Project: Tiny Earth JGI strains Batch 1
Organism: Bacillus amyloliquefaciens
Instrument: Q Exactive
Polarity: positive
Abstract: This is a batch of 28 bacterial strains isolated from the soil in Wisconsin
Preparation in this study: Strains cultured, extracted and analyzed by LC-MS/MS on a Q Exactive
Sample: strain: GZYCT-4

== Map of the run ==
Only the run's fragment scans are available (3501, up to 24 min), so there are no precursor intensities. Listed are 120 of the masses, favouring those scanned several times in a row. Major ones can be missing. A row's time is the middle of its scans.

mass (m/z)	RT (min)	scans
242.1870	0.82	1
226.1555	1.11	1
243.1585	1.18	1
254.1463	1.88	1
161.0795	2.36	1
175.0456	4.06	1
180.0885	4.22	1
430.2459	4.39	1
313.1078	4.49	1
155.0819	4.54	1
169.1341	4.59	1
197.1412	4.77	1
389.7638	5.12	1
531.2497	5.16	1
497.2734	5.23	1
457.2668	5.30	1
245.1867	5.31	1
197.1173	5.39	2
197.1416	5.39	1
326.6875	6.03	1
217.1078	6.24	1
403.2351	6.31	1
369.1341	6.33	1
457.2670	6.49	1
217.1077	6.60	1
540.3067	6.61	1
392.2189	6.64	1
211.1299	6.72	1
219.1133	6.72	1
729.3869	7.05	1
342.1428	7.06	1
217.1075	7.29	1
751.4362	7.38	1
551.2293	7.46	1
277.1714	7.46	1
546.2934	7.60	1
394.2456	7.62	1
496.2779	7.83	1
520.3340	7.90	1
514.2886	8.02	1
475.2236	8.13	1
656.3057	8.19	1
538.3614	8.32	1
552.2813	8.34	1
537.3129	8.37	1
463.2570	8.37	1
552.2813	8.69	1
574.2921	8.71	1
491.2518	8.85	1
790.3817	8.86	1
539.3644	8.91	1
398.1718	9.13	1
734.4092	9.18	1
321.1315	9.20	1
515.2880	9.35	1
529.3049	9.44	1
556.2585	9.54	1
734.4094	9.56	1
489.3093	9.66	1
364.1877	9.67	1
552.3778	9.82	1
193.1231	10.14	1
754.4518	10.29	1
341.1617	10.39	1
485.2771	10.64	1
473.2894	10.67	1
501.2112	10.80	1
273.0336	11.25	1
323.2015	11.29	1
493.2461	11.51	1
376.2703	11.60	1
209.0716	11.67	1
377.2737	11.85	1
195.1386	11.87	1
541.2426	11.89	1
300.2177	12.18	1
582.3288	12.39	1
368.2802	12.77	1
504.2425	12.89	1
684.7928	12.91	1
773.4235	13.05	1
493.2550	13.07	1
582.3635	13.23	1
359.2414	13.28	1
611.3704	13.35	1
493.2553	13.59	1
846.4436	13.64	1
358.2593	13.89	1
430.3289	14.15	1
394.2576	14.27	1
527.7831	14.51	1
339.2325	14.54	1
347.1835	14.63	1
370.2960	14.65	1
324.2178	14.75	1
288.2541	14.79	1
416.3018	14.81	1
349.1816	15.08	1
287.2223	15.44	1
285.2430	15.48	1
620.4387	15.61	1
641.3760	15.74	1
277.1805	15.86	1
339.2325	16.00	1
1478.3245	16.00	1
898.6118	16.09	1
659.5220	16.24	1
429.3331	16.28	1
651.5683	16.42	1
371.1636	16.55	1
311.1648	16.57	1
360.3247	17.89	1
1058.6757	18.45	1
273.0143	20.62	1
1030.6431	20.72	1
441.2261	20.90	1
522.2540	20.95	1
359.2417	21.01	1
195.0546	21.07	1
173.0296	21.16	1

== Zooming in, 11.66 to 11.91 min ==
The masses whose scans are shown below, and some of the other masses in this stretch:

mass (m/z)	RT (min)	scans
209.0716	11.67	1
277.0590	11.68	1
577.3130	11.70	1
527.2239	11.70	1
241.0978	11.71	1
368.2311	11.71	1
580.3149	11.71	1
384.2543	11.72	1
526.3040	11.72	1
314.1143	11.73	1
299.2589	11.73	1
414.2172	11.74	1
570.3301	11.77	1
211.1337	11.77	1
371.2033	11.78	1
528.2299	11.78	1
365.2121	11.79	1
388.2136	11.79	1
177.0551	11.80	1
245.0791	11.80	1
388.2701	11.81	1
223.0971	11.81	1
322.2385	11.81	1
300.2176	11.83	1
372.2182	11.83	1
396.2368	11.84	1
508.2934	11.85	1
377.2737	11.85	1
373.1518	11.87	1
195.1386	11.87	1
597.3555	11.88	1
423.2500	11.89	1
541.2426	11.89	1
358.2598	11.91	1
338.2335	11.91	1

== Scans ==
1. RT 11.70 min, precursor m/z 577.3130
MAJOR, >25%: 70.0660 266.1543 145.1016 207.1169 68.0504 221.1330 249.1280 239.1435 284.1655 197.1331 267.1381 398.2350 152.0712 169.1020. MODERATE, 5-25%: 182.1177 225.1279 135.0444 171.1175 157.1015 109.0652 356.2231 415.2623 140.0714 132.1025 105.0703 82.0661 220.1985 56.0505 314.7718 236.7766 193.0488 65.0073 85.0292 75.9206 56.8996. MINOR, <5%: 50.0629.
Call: Fragments with one fitting formula: 171.1175 C13H15+, 169.1020 C13H13+, 157.1015 C12H13+, 152.0712 C8H10NO2+, 145.1016 C11H13+, 140.0714 C7H10NO2+, 132.1025 C6H14NO2+, 109.0652 C7H9O+, 105.0703 C8H9+, 85.0292 C4H5O2+. Formula: undetermined. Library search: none.

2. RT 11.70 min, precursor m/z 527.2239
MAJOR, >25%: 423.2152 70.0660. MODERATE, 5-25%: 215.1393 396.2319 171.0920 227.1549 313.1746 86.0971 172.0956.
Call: Fragments with one fitting formula: 171.0920 C11H11N2+, 86.0971 C5H12N+. Formula: undetermined. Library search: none.

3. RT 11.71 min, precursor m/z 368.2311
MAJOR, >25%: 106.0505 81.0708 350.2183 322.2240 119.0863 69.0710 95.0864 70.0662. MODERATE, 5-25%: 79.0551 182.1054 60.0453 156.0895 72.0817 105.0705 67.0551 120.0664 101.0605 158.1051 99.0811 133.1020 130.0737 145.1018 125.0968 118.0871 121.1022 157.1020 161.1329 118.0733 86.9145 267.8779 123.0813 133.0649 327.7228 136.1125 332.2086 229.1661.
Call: Fragments with one fitting formula: 161.1329 C12H17+, 157.1020 C12H13+, 145.1018 C11H13+, 136.1125 C9H14N+, 133.1020 C10H13+, 133.0649 C9H9O+, 125.0968 C8H13O+, 123.0813 C8H11O+, 120.0664 C4H10NO3+, 119.0863 C9H11+, 118.0871 C5H12NO2+, 106.0505 C3H8NO3+, 105.0705 C8H9+, 101.0605 C5H9O2+, 99.0811 C6H11O+. Formula: undetermined. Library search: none.

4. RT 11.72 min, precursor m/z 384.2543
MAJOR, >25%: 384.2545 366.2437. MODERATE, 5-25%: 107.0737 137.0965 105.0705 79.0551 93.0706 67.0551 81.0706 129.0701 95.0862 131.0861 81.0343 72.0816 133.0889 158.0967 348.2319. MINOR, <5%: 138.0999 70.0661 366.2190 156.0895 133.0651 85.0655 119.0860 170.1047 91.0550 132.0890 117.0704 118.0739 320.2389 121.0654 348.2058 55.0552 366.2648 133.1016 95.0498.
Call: Composition C24H34NO3+; not identified further.
Peaks: m/z 55.0552 C4H7+; m/z 67.0551 C5H7+; m/z 70.0661 C4H8N+; m/z 72.0816 C4H10N+; m/z 79.0551 C6H7+; m/z 81.0343 C5H5O+; m/z 81.0706 C6H9+; m/z 85.0655 C5H9O+; m/z 91.0550 C7H7+; m/z 93.0706 C7H9+; m/z 95.0498 C6H7O+; m/z 95.0862 C7H11+; m/z 105.0705 C8H9+; m/z 107.0737 C7H9N+•; m/z 117.0704 C9H9+; m/z 119.0860 C9H11+; m/z 121.0654 C8H9O+; m/z 129.0701 C10H9+; m/z 131.0861 C10H11+; m/z 133.0651 C9H9O+; m/z 133.1016 C10H13+; m/z 137.0965 C9H13O+; m/z 158.0967 C11H12N+; m/z 320.2389 C23H30N+ (CH2O2 + H2O lost); m/z 366.2437 C24H32NO2+ (H2O lost); m/z 384.2545 precursor

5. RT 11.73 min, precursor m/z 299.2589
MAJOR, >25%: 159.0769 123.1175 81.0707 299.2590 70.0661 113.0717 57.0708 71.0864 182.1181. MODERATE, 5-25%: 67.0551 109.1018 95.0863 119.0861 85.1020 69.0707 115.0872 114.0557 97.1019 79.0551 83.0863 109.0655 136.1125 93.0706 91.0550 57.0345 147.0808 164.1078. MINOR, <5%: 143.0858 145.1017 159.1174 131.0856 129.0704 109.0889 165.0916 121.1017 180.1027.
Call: Fragments with one fitting formula: 123.1175 C9H15+, 109.1018 C8H13+, 97.1019 C7H13+, 95.0863 C7H11+, 93.0706 C7H9+, 91.0550 C7H7+, 85.1020 C6H13+. Formula: undetermined. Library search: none.

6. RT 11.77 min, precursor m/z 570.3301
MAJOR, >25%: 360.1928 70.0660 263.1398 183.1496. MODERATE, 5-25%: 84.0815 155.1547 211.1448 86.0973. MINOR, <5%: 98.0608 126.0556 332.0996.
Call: Ion C30H44N5O6+, likely [M+H]+ of C30H43N5O6; structure open.
Peaks: m/z 70.0660 C4H8N+; m/z 84.0815 C5H10N+; m/z 86.0973 C5H12N+; m/z 98.0608 C5H8NO+; m/z 126.0556 C6H8NO2+; m/z 155.1547 C9H19N2+; m/z 183.1496 C10H19N2O+; m/z 211.1448 C11H19N2O2+; m/z 263.1398 C14H19N2O3+; m/z 332.0996 C14H14N5O5+; m/z 360.1928 C19H26N3O4+
Chance of each structure for C30H43N5O6 [M+H]+: CC(C)CC(N)C(=O)N1CCCC1C(=O)N1CCCC1C(=O)N1CCCC1C(=O)NC(Cc1ccccc1)C(=O)O 24%; CCC(C)C(NC(=O)C1CCCN1)C(=O)N1CCCC1C(=O)N1CCCC1C(=O)NC(Cc1ccccc1)C(=O)O (in silico) 5%; CCC(C)C(N)C(=O)N1CCCC1C(=O)N1CCCC1C(=O)N1CCCC1C(=O)NC(Cc1ccccc1)C(=O)O (in silico) 3%; other 68%

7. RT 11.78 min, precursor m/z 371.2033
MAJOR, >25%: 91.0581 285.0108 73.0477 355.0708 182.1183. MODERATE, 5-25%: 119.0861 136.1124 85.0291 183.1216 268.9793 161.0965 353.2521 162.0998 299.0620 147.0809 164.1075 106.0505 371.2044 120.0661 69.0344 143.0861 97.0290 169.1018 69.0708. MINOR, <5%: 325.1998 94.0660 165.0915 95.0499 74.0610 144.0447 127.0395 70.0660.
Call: Likely metal adduct ion.

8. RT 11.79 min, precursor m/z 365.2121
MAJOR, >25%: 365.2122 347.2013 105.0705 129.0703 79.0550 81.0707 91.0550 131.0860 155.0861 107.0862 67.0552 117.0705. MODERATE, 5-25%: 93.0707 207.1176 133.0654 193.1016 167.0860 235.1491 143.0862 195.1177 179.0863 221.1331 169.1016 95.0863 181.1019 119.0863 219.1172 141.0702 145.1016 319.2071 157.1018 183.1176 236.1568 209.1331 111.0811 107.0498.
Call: Composition C24H29O3+; not identified further.
Peaks: m/z 67.0552 C5H7+; m/z 79.0550 C6H7+; m/z 81.0707 C6H9+; m/z 91.0550 C7H7+; m/z 93.0707 C7H9+; m/z 95.0863 C7H11+; m/z 105.0705 C8H9+; m/z 107.0498 C7H7O+; m/z 107.0862 C8H11+; m/z 111.0811 C7H11O+; m/z 117.0705 C9H9+; m/z 119.0863 C9H11+; m/z 129.0703 C10H9+; m/z 131.0860 C10H11+; m/z 133.0654 C9H9O+; m/z 141.0702 C11H9+; m/z 143.0862 C11H11+; m/z 145.1016 C11H13+; m/z 155.0861 C12H11+; m/z 157.1018 C12H13+; m/z 167.0860 C13H11+ (C11H18O3 lost); m/z 169.1016 C13H13+ (C11H16O3 lost); m/z 179.0863 C14H11+ (C10H18O3 lost); m/z 181.1019 C14H13+ (C10H16O3 lost); m/z 183.1176 C14H15+ (C10H14O3 lost); m/z 193.1016 C15H13+ (C9H16O3 lost); m/z 195.1177 C15H15+ (C9H14O3 lost); m/z 207.1176 C16H15+ (C8H14O3 lost); m/z 209.1331 C16H17+ (C8H12O3 lost); m/z 219.1172 C17H15+ (C7H14O3 lost); m/z 221.1331 C17H17+ (C7H12O3 lost); m/z 235.1491 C18H19+ (C6H10O3 lost); m/z 236.1568 C18H20+•; m/z 319.2071 C23H27O+ (CH2O2 lost); m/z 347.2013 C24H27O2+ (H2O lost); m/z 365.2122 precursor

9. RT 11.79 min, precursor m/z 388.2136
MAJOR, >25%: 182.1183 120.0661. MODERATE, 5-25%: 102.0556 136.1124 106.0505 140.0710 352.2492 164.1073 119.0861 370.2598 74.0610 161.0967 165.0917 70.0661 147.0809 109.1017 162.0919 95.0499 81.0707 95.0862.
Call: Ranked ion formulas (unconfirmed): C22H30NO5+, score 0.76. If C22H30NO5+: peaks explained: 182.1183 C10H16NO2+, 165.0917 C10H13O2+, 164.1073 C10H14NO+, 162.0919 C10H12NO+, 161.0967 C11H13O+, 147.0809 C10H11O+, 140.0710 C7H10NO2+, 136.1124 C9H14N+, 120.0661 C4H10NO3+, 119.0861 C9H11+, 109.1017 C8H13+, 106.0505 C3H8NO3+, 102.0556 C4H8NO2+, 95.0862 C7H11+, 95.0499 C6H7O+, 81.0707 C6H9+, 74.0610 C3H8NO+, 70.0661 C4H8N+. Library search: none.

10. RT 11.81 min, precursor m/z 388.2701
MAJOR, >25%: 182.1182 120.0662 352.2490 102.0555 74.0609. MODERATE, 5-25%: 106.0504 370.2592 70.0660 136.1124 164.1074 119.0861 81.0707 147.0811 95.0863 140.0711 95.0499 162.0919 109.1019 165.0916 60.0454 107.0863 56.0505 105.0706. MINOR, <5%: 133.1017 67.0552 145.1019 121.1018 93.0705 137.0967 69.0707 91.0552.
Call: Ion C20H38NO6+, likely [M+H]+ of C20H37NO6; structure open.
Peaks: m/z 56.0505 C3H6N+; m/z 60.0454 C2H6NO+; m/z 67.0552 C5H7+; m/z 69.0707 C5H9+; m/z 70.0660 C4H8N+; m/z 74.0609 C3H8NO+; m/z 81.0707 C6H9+; m/z 91.0552 C7H7+; m/z 93.0705 C7H9+; m/z 95.0499 C6H7O+; m/z 95.0863 C7H11+; m/z 102.0555 C4H8NO2+; m/z 105.0706 C8H9+; m/z 106.0504 C3H8NO3+; m/z 107.0863 C8H11+; m/z 109.1019 C8H13+; m/z 119.0861 C9H11+; m/z 120.0662 C4H10NO3+; m/z 121.1018 C9H13+; m/z 133.1017 C10H13+; m/z 136.1124 C9H14N+; m/z 137.0967 C9H13O+; m/z 140.0711 C7H10NO2+; m/z 145.1019 C11H13+; m/z 147.0811 C10H11O+; m/z 162.0919 C10H12NO+; m/z 164.1074 C10H14NO+; m/z 165.0916 C10H13O2+; m/z 182.1182 C10H16NO2+; m/z 352.2490 C20H34NO4+ (2 H2O lost); m/z 370.2592 C20H36NO5+ (H2O lost)
Chance of each structure for C20H37NO6 [M+H]+: CC(O)C(NC(=O)CCCCCCCCC(=O)CCCCCCO)C(=O)O (in silico) 6%; CC(O)C(NC(=O)CCCCCCCCCCCCCCC(=O)O)C(=O)O (in silico) 5%; other 89%

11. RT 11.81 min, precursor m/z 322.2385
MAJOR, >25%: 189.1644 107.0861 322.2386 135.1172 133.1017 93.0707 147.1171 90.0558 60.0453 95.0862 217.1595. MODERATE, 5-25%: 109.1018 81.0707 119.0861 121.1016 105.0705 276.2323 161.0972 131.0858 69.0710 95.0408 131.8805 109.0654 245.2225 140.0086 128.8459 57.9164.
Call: Ion C19H32NO3+, likely [M+H]+ of C19H31NO3; structure open.
Peaks: m/z 60.0453 C2H6NO+; m/z 69.0710 C5H9+; m/z 81.0707 C6H9+; m/z 90.0558 C3H8NO2+; m/z 93.0707 C7H9+; m/z 95.0862 C7H11+; m/z 105.0705 C8H9+; m/z 107.0861 C8H11+; m/z 109.0654 C7H9O+; m/z 109.1018 C8H13+; m/z 119.0861 C9H11+; m/z 121.1016 C9H13+; m/z 131.0858 C10H11+ (C9H21NO3 lost); m/z 133.1017 C10H13+ (C9H19NO3 lost); m/z 135.1172 C10H15+ (C9H17NO3 lost); m/z 147.1171 C11H15+ (C8H17NO3 lost); m/z 161.0972 C11H13O+ (C8H19NO2 lost); m/z 189.1644 C14H21+ (C5H11NO3 lost); m/z 217.1595 C15H21O+ (C4H11NO2 lost); m/z 276.2323 C18H30NO+ (CH2O2 lost); m/z 322.2386 precursor

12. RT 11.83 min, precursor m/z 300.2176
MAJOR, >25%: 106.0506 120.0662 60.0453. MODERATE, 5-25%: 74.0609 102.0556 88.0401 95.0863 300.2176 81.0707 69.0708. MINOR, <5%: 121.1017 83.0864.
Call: Ion C16H30NO4+, likely [M+H]+ of C16H29NO4; structure open.
Peaks: m/z 60.0453 C2H6NO+; m/z 69.0708 C5H9+; m/z 74.0609 C3H8NO+; m/z 81.0707 C6H9+; m/z 83.0864 C6H11+; m/z 88.0401 C3H6NO2+; m/z 95.0863 C7H11+; m/z 102.0556 C4H8NO2+ (C12H22O2 lost); m/z 106.0506 C3H8NO3+ (C13H22O lost); m/z 120.0662 C4H10NO3+ (C12H20O lost); m/z 121.1017 C9H13+ (C7H17NO4 lost); m/z 300.2176 precursor

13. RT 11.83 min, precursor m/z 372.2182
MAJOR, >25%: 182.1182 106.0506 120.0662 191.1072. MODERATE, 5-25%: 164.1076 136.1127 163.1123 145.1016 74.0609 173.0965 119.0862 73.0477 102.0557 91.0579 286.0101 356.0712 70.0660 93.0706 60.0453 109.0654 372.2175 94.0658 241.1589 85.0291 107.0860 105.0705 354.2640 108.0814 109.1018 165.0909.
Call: Ranked ion formulas (unconfirmed): C22H30NO4+, score 0.80. If C22H30NO4+: fragments: 241.1589 C17H21O+, 191.1072 C12H15O2+, 182.1182 C10H16NO2+, 173.0965 C12H13O+, 165.0909 C10H13O2+, 164.1076 C10H14NO+, 163.1123 C11H15O+, 145.1016 C11H13+, 136.1127 C9H14N+, 120.0662 C4H10NO3+, 119.0862 C9H11+, 109.1018 C8H13+, 109.0654 C7H9O+, 108.0814 C7H10N+, 107.0860 C8H11+, 106.0506 C3H8NO3+, 105.0705 C8H9+, 102.0557 C4H8NO2+, 94.0658 C6H8N+, 93.0706 C7H9+, 85.0291 C4H5O2+, 74.0609 C3H8NO+, 70.0660 C4H8N+, 60.0453 C2H6NO+. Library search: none.

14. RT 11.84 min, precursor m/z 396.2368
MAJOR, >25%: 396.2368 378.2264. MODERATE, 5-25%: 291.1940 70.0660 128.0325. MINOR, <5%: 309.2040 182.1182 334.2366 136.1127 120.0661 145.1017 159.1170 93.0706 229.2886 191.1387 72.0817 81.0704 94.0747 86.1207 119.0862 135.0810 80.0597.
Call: Ion formula probably C19H35NNaO6+.
Peaks: m/z 70.0660 C4H8N+; m/z 72.0817 C4H10N+; m/z 81.0704 C6H9+; m/z 93.0706 C7H9+; m/z 119.0862 C9H11+; m/z 120.0661 C4H10NO3+; m/z 128.0325 C3H7NNaO3+; m/z 135.0810 C9H11O+; m/z 136.1127 C9H14N+; m/z 145.1017 C11H13+; m/z 159.1170 C12H15+; m/z 182.1182 C10H16NO2+; m/z 291.1940 C16H28NaO3+ (C3H7NO3 lost); m/z 309.2040 C16H30NaO4+ (C3H5NO2 lost); m/z 334.2366 C18H33NNaO3+ (CH2O3 lost); m/z 378.2264 C19H33NNaO5+ (H2O lost); m/z 396.2368 precursor

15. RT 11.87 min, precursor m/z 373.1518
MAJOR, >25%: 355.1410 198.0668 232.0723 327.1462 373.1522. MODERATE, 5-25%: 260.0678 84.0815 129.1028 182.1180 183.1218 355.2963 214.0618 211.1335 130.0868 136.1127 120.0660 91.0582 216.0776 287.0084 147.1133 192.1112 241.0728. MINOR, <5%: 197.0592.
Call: Composition C18H21N4O5+; not identified further. Class: Carboxylic acids and derivatives.
Peaks: m/z 84.0815 C5H10N+; m/z 120.0660 C4H10NO3+; m/z 129.1028 C6H13N2O+; m/z 130.0868 C6H12NO2+; m/z 136.1127 C9H14N+; m/z 147.1133 C6H15N2O2+; m/z 182.1180 C10H16NO2+ (C8H5N3O3 lost); m/z 198.0668 C11H8N3O+ (C7H13NO4 lost); m/z 214.0618 C11H8N3O2+ (C7H13NO3 lost); m/z 216.0776 C11H10N3O2+ (C7H11NO3 lost); m/z 232.0723 C11H10N3O3+ (C7H11NO2 lost); m/z 241.0728 C12H9N4O2+ (C6H12O3 lost); m/z 260.0678 C12H10N3O4+ (C6H11NO lost); m/z 327.1462 C17H19N4O3+ (CH2O2 lost); m/z 355.1410 C18H19N4O4+ (H2O lost); m/z 373.1522 precursor

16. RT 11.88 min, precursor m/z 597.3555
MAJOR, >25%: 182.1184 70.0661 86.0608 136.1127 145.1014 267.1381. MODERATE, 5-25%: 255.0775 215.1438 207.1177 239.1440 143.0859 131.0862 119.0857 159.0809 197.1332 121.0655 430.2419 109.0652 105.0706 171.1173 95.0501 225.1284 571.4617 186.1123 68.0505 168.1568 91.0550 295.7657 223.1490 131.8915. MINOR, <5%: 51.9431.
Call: Ion formula probably C34H49N2O7+. This ion alone may not settle the call.
Peaks: m/z 68.0505 C4H6N+; m/z 70.0661 C4H8N+; m/z 86.0608 C4H8NO+; m/z 91.0550 C7H7+; m/z 95.0501 C6H7O+; m/z 105.0706 C8H9+; m/z 109.0652 C7H9O+; m/z 119.0857 C9H11+; m/z 121.0655 C8H9O+; m/z 131.0862 C10H11+; m/z 136.1127 C9H14N+; m/z 143.0859 C11H11+; m/z 145.1014 C11H13+; m/z 159.0809 C11H11O+; m/z 171.1173 C13H15+; m/z 182.1184 C10H16NO2+; m/z 186.1123 C9H16NO3+; m/z 197.1332 C15H17+; m/z 207.1177 C16H15+; m/z 215.1438 C15H19O+; m/z 223.1490 C17H19+; m/z 225.1284 C16H17O+; m/z 239.1440 C17H19O+; m/z 255.0775 C14H11N2O3+; m/z 267.1381 C18H19O2+

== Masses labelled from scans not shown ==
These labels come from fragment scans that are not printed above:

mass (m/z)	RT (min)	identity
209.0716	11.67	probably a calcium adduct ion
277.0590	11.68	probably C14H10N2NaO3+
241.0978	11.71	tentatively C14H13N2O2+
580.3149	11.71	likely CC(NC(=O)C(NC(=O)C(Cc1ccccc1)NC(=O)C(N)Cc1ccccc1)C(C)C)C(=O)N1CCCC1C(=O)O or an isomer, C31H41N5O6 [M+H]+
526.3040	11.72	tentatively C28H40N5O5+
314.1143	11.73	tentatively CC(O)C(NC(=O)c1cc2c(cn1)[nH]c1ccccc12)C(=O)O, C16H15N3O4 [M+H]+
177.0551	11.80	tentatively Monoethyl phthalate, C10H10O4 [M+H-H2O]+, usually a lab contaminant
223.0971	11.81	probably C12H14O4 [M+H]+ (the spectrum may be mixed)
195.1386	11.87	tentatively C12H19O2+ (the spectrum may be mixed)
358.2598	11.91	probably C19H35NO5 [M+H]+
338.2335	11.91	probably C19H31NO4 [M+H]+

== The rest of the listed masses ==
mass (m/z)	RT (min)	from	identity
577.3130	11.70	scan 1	unlabelled
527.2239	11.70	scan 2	unlabelled
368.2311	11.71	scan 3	unlabelled
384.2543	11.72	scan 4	C24H34NO3+
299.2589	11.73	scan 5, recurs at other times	unlabelled (perhaps background, or a peak's tail)
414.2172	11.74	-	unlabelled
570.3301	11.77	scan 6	probably C30H43N5O6 [M+H]+
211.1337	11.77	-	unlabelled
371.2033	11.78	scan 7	probably a metal adduct ion
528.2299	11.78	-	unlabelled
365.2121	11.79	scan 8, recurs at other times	C24H29O3+ (perhaps background, or a peak's tail)
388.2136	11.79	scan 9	unlabelled
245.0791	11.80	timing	probably [M+Na]+ of the molecule that gives 223.0971 (C12H14O4)
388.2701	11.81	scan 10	probably C20H37NO6 [M+H]+
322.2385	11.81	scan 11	probably C19H31NO3 [M+H]+
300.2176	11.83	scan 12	probably C16H29NO4 [M+H]+
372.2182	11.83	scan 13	unlabelled
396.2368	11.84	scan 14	tentatively C19H35NNaO6+
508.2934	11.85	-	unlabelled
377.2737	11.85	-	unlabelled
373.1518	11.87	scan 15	C18H21N4O5+
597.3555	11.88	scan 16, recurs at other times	tentatively C34H49N2O7+ (perhaps background, or a peak's tail)
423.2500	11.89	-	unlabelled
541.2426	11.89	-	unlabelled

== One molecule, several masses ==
- At 11.81 min, 2 masses probably come from one molecule, C12H14O4: 223.0971 [M+H]+ and 245.0791 [M+Na]+.